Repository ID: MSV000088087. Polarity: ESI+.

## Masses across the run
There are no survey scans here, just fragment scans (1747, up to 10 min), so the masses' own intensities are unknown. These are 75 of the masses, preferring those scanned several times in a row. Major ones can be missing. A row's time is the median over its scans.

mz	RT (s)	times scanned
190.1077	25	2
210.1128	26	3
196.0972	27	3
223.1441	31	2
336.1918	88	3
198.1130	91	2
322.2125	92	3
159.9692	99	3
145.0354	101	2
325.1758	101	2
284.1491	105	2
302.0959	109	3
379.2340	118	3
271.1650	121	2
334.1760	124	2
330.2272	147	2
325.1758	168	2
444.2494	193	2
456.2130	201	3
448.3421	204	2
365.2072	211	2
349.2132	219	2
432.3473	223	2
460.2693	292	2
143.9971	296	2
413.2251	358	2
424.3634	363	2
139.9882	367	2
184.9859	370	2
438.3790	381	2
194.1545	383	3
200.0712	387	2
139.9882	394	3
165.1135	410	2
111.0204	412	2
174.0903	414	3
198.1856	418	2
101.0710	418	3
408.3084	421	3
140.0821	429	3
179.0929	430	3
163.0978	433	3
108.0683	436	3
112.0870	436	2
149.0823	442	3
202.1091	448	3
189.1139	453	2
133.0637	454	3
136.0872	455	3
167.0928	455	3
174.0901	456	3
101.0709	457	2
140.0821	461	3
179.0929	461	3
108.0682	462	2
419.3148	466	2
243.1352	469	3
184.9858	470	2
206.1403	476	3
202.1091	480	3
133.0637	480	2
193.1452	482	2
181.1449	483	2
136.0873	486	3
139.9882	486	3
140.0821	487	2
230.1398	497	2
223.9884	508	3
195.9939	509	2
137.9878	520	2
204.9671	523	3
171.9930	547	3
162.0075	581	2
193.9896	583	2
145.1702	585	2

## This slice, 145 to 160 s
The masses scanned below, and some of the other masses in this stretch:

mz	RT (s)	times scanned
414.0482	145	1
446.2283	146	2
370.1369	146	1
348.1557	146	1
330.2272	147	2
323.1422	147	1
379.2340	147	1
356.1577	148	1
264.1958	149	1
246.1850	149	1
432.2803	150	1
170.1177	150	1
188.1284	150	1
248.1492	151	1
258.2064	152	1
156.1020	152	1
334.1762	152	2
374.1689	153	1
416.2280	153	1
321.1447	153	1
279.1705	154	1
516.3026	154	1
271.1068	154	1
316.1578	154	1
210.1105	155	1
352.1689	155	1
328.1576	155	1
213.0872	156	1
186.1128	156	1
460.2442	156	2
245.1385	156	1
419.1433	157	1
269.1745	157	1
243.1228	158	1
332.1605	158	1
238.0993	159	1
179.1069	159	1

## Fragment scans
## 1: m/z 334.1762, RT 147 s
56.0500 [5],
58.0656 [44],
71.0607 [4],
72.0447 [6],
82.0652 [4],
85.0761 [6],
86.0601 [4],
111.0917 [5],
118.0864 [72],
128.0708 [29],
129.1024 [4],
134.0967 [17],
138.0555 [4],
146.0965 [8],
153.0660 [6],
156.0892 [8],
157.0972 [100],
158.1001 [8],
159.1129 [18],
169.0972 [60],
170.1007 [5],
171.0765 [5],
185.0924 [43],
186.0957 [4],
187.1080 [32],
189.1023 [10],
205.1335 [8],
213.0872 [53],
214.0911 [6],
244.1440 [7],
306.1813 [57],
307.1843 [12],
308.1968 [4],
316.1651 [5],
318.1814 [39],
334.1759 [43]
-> Tentative composition C17H24N3O4+. Estimated probability 0.87.
Fragment ions: 56.0500 C3H6N+ | 58.0656 C3H8N+ | 71.0607 C3H7N2+ | 72.0447 C3H6NO+ | 85.0761 C4H9N2+ | 111.0917 C6H11N2+ | 118.0864 C5H12NO2+ | 128.0708 C6H10NO2+ | 129.1024 C6H13N2O+ | 134.0967 C9H12N+ | 146.0965 C10H12N+ | 153.0660 C7H9N2O2+ | 157.0972 C7H13N2O2+ | 159.1129 C7H15N2O2+ | 169.0972 C8H13N2O2+ | 171.0765 C7H11N2O3+ | 185.0924 C8H13N2O3+ | 187.1080 C8H15N2O3+ | 189.1023 C11H13N2O+ | 205.1335 C12H17N2O+ | 213.0872 C9H13N2O4+ | 244.1440 C14H18N3O+ loss of C3H6O3 | 306.1813 C16H24N3O3+ loss of CO | 316.1651 C17H22N3O3+ loss of H2O | 334.1759 C17H24N3O4+ precursor

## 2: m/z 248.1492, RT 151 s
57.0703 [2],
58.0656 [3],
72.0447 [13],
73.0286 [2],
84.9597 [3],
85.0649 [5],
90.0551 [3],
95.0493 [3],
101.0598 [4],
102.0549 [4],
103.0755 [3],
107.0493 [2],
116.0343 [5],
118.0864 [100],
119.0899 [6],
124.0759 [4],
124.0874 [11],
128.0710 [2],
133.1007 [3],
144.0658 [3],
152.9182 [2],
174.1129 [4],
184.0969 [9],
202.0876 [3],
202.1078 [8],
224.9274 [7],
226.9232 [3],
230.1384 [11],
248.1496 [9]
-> [M+H]+ of C11H21NO5, probably CCOC(=O)CCNC(=O)C(O)C(C)(C)CO. Estimated probability 0.73. Likely class: Carboxylic acids and derivatives.
Possible structures for C11H21NO5 [M+H]+ (probability): CCOC(=O)CCNC(=O)C(O)C(C)(C)CO (0.73) | none of these (0.27)
Fragment ions: 72.0447 C3H6NO+ | 85.0649 C5H9O+ | 101.0598 C5H9O2+ | 102.0549 C4H8NO2+ | 116.0343 C4H6NO3+ | 118.0864 C5H12NO2+ (piece *NCCC(=O)OCC) | 124.0759 C7H10NO+ | 184.0969 C9H14NO3+ | 202.1078 C9H16NO4+ loss of C2H6O | 230.1384 C11H20NO4+ loss of H2O | 248.1496 C11H22NO5+ precursor

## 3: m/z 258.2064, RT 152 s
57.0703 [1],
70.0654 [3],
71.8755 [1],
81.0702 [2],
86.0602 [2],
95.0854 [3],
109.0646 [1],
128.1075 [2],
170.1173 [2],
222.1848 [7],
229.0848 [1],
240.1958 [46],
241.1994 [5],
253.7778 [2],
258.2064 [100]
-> Ion C14H28NO3+, likely [M+H]+ of C14H27NO3; structure open. Estimated probability 0.94.
Possible structures for C14H27NO3 [M+H]+ (probability): CC1NC(CCCCCCCC(=O)O)CCC1O (0.21) | none of these (0.79)
Fragment ions: 70.0654 C4H8N+ | 95.0854 C7H11+ | 222.1848 C14H24NO+ loss of 2 H2O | 240.1958 C14H26NO2+ loss of H2O | 258.2064 C14H28NO3+ precursor

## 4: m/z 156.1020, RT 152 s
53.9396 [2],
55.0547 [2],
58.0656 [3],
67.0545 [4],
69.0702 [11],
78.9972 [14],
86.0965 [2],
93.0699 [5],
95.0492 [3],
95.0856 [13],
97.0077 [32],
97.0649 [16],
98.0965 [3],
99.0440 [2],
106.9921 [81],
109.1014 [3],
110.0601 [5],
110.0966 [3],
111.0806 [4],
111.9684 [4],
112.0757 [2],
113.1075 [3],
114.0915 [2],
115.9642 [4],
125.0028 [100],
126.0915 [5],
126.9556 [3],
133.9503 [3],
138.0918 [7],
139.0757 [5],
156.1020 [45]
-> Ion formula C8H14NO2+; adduct and structure open. Much of the strong signal is not assigned to this ion.

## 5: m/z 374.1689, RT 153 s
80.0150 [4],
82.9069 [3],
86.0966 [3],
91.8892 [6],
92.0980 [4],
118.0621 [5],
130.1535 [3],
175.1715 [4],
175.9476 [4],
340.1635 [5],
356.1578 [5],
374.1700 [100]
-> Ion formula C17H25N3NaO5+; adduct and structure open. This ion alone may not settle the call.

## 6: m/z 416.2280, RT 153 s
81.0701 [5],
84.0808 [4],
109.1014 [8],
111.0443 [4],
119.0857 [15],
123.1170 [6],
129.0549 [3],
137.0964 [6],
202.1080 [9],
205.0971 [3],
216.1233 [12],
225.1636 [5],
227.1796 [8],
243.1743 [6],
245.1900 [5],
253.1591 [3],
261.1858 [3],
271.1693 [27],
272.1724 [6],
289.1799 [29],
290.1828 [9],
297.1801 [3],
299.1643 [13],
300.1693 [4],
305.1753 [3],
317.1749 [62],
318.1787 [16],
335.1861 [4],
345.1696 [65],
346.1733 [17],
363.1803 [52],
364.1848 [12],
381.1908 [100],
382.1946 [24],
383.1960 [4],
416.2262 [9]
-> Ion C20H34NO8+, likely [M+NH4]+ of C20H30O8; structure open. Estimated probability 0.94.
Fragment ions: 81.0701 C6H9+ | 109.1014 C8H13+ | 119.0857 C9H11+ | 123.1170 C9H15+ | 137.0964 C9H13O+ | 202.1080 C9H16NO4+ | 216.1233 C10H18NO4+ | 225.1636 C17H21+ | 227.1796 C17H23+ | 243.1743 C17H23O+ | 245.1900 C17H25O+ | 271.1693 C18H23O2+ | 289.1799 C18H25O3+ | 299.1643 C19H23O3+ | 317.1749 C19H25O4+ | 335.1861 C19H27O5+ | 345.1696 C20H25O5+ | 363.1803 C20H27O6+ loss of 2 H2O + NH3 | 381.1908 C20H29O7+ loss of H2O + NH3 | 416.2262 C20H34NO8+ precursor

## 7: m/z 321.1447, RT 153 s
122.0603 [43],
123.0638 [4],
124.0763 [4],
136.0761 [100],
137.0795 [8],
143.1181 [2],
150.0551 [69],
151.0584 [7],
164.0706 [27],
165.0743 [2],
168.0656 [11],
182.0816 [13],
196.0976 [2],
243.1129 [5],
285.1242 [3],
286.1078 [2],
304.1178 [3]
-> Tentative composition C16H21N2O5+. This ion alone may not settle the call. Estimated probability 0.54.
Fragment ions: 122.0603 C7H8NO+ | 124.0763 C7H10NO+ | 136.0761 C8H10NO+ | 150.0551 C8H8NO2+ | 164.0706 C9H10NO2+ | 168.0656 C8H10NO3+ | 182.0816 C9H12NO3+ | 243.1129 C14H15N2O2+ loss of C2H6O3

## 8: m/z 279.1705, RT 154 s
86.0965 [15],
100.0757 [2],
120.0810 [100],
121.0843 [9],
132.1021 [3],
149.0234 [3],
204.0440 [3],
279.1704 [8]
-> C15H22N2O3, seen as [M+H]+. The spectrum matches H-Phe-Leu-OH, CC(C)CC(NC(=O)C(N)Cc1ccccc1)C(=O)O (MSI level 2). The isomer Phenylalanylisoleucine (CCC(C)C(NC(=O)C(N)Cc1ccccc1)C(=O)O) fits about as well.
Fragment ions: 86.0965 C5H12N+ | 120.0810 C8H10N+ | 132.1021 C6H14NO2+ | 279.1704 C15H23N2O3+ precursor

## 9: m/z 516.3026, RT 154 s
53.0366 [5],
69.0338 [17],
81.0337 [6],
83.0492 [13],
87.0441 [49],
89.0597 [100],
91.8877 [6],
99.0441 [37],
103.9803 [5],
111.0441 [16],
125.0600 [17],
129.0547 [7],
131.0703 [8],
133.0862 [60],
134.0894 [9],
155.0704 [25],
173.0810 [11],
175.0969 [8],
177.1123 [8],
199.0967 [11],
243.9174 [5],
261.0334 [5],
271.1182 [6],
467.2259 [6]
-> Tentative composition C22H46NO12+. Estimated probability 0.69.
Possible structures for C22H42O12 [M+NH4]+ (probability): OCCOCCOCCOCCOC1COC2C(OCCOCCOCCOCCO)COC12 (0.28) | O=C(CCCCC(=O)OCCOCCOCCOCCO)OCCOCCOCCOCCO (0.06) | OCCOCCOCCOCCOCCOC1COC2C(OCCOCCOCCO)COC12 (in silico) (0.03) | none of these (0.63)
Fragment ions: 69.0338 C4H5O+ | 81.0337 C5H5O+ | 83.0492 C5H7O+ | 87.0441 C4H7O2+ | 89.0597 C4H9O2+ | 99.0441 C5H7O2+ | 111.0441 C6H7O2+ | 125.0600 C7H9O2+ | 129.0547 C6H9O3+ | 131.0703 C6H11O3+ | 133.0862 C6H13O3+ | 155.0704 C8H11O3+ | 173.0810 C8H13O4+ | 175.0969 C8H15O4+ | 177.1123 C8H17O4+ | 199.0967 C10H15O4+ | 271.1182 C13H19O6+

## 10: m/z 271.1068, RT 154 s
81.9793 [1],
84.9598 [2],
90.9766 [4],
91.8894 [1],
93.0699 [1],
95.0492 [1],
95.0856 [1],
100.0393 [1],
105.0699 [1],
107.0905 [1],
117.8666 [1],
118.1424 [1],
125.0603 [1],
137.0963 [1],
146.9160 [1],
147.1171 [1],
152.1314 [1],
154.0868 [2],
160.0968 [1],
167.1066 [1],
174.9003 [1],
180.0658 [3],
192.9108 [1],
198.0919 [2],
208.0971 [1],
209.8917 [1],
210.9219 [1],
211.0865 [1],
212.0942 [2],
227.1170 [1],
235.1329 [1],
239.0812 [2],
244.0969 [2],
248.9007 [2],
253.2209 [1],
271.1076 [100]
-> Losses from the precursor: HCN to 244.0969, CH4O to 239.0812, CO2 to 227.1170, C2H4O2 to 211.0865. Small ions: 160.0968 C7H14NO3+, 154.0868 C8H12NO2+, 147.1171 C11H15+, 137.0963 C9H13O+, 125.0603 C7H9O2+, 105.0699 C8H9+, 100.0393 C4H6NO2+, 95.0856 C7H11+, 95.0492 C6H7O+, 93.0699 C7H9+. No formula scored well. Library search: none.

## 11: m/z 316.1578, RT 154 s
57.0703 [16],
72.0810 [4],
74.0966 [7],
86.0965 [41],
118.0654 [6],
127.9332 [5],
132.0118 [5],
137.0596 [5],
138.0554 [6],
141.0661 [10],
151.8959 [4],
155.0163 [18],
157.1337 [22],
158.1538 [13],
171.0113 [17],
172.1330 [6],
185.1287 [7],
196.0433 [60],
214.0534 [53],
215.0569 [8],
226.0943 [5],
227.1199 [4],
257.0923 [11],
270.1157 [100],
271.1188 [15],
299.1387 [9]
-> Tentative composition C15H26NO4S+. Estimated probability 0.51.
Fragment ions: 57.0703 C4H9+ | 74.0966 C4H12N+ | 86.0965 C5H12N+ | 118.0654 C8H8N+ | 132.0118 C4H6NO2S+ | 137.0596 C8H9O2+ | 138.0554 C7H8NO2+ | 155.0163 C7H7O2S+ | 158.1538 C9H20NO+ | 171.0113 C7H7O3S+ | 172.1330 C9H18NO2+ | 214.0534 C9H12NO3S+ | 270.1157 C13H20NO3S+ loss of C2H6O

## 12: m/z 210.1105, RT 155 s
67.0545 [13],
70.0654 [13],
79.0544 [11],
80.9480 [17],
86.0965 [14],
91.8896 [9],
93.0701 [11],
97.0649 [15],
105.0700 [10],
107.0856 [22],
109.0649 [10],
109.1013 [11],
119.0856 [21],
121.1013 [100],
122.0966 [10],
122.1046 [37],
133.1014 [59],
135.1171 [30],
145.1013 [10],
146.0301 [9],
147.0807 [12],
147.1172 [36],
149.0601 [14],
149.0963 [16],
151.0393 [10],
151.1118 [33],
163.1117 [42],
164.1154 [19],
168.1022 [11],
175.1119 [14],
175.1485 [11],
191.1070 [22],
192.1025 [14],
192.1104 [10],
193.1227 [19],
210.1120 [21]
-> Ion C11H16NO3+, likely [M+H]+ of C11H15NO3; structure open. Estimated probability 0.73.
Fragment ions: 67.0545 C5H7+ | 70.0654 C4H8N+ | 79.0544 C6H7+ | 86.0965 C5H12N+ | 93.0701 C7H9+ | 97.0649 C6H9O+ | 105.0700 C8H9+ | 107.0856 C8H11+ | 109.0649 C7H9O+ | 109.1013 C8H13+ | 119.0856 C9H11+ loss of C2H5NO3 | 121.1013 C9H13+ loss of C2H3NO3 | 122.0966 C8H12N+ loss of C3H4O3 | 133.1014 C10H13+ loss of CH3NO3 | 135.1171 C10H15+ loss of CHNO3 | 147.0807 C10H11O+ loss of CH5NO2 | 149.0601 C9H9O2+ loss of C2H7NO | 149.0963 C10H13O+ loss of CH3NO2 | 151.0393 C8H7O3+ loss of C3H9N | 151.1118 C10H15O+ loss of CHNO2 | 168.1022 C9H14NO2+ loss of C2H2O | 192.1025 C11H14NO2+ loss of H2O | 210.1120 C11H16NO3+ precursor

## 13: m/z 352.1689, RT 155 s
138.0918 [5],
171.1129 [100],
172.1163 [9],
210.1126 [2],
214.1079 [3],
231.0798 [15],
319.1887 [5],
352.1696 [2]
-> Tentative formulas, best first: C17H26N3O3S+, score 0.84. The first would be C17H25N3O3S as [M+H]+. If C17H26N3O3S+: assigned product ions: 231.0798 C9H15N2O3S+, 171.1129 C8H15N2O2+, 138.0918 C8H12NO+. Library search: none.

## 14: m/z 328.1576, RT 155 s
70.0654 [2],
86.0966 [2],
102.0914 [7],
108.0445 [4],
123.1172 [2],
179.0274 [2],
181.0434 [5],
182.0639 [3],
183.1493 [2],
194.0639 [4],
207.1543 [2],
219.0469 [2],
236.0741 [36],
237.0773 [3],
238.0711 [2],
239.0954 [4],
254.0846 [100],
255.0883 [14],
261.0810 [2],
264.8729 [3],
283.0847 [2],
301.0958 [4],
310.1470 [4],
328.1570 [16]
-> Tentative formulas, best first: C16H26NO4S+, score 0.71. The first would be C16H25NO4S as [M+H]+. If C16H26NO4S+: fragment formulas: 254.0846 C12H16NO3S+, 194.0639 C10H12NOS+, 102.0914 C5H12NO+. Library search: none.

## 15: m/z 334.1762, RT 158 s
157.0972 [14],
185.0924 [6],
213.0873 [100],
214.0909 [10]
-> Ion C17H24N3O4+, likely [M+H]+ of C17H23N3O4; structure open. Estimated probability 0.98.
Fragment ions: 157.0972 C7H13N2O2+ | 185.0924 C8H13N2O3+ | 213.0873 C9H13N2O4+

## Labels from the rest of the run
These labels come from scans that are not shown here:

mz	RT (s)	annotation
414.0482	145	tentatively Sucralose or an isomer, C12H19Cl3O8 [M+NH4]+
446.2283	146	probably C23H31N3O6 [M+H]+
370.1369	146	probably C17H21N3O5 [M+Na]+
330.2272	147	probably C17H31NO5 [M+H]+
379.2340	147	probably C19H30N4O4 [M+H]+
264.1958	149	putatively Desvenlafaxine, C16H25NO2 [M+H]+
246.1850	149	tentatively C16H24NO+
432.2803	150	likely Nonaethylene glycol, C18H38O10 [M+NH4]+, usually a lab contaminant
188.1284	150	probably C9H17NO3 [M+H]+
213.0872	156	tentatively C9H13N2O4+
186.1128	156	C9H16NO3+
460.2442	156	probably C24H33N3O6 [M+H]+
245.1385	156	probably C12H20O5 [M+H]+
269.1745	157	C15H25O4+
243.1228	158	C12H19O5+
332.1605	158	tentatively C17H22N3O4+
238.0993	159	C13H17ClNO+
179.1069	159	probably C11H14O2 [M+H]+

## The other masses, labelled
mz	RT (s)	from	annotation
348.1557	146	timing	probably [M+H]+ of the molecule that gives 370.1369 (C17H21N3O5)
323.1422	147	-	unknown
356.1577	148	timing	probably [M+Na]+ of the molecule that gives 334.1762 (C17H23N3O4)
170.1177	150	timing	probably [M+H-H2O]+ of the molecule that gives 188.1284 (C9H17NO3)
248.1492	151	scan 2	likely CCOC(=O)CCNC(=O)C(O)C(C)(C)CO, C11H21NO5 [M+H]+
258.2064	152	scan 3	probably C14H27NO3 [M+H]+
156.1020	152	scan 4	probably C8H14NO2+ (the spectrum may be mixed)
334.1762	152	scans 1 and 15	probably C17H23N3O4 [M+H]+
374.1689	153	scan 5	probably C17H25N3NaO5+
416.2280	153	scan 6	probably C20H30O8 [M+NH4]+
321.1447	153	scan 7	tentatively C16H21N2O5+
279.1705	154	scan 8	putatively H-Phe-Leu-OH or an isomer, C15H22N2O3 [M+H]+
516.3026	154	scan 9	tentatively C22H46NO12+
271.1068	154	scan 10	unknown
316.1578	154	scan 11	tentatively C15H26NO4S+
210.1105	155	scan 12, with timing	probably C11H15NO3 [M+H]+, though it may just be [M+Na]+ of the molecule that gives 188.1284 (C9H17NO3)
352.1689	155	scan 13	unknown
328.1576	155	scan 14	unknown
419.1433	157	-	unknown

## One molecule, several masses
- At 146 s, 2 masses probably come from one molecule, C17H21N3O5: 370.1369 [M+Na]+ and 348.1557 [M+H]+.
- At 150 s, 2 masses probably come from one molecule, C9H17NO3: 188.1284 [M+H]+ and 170.1177 [M+H-H2O]+.
- At 152 s, 2 masses probably come from one molecule, C17H23N3O4: 334.1762 [M+H]+ and 356.1577 [M+Na]+.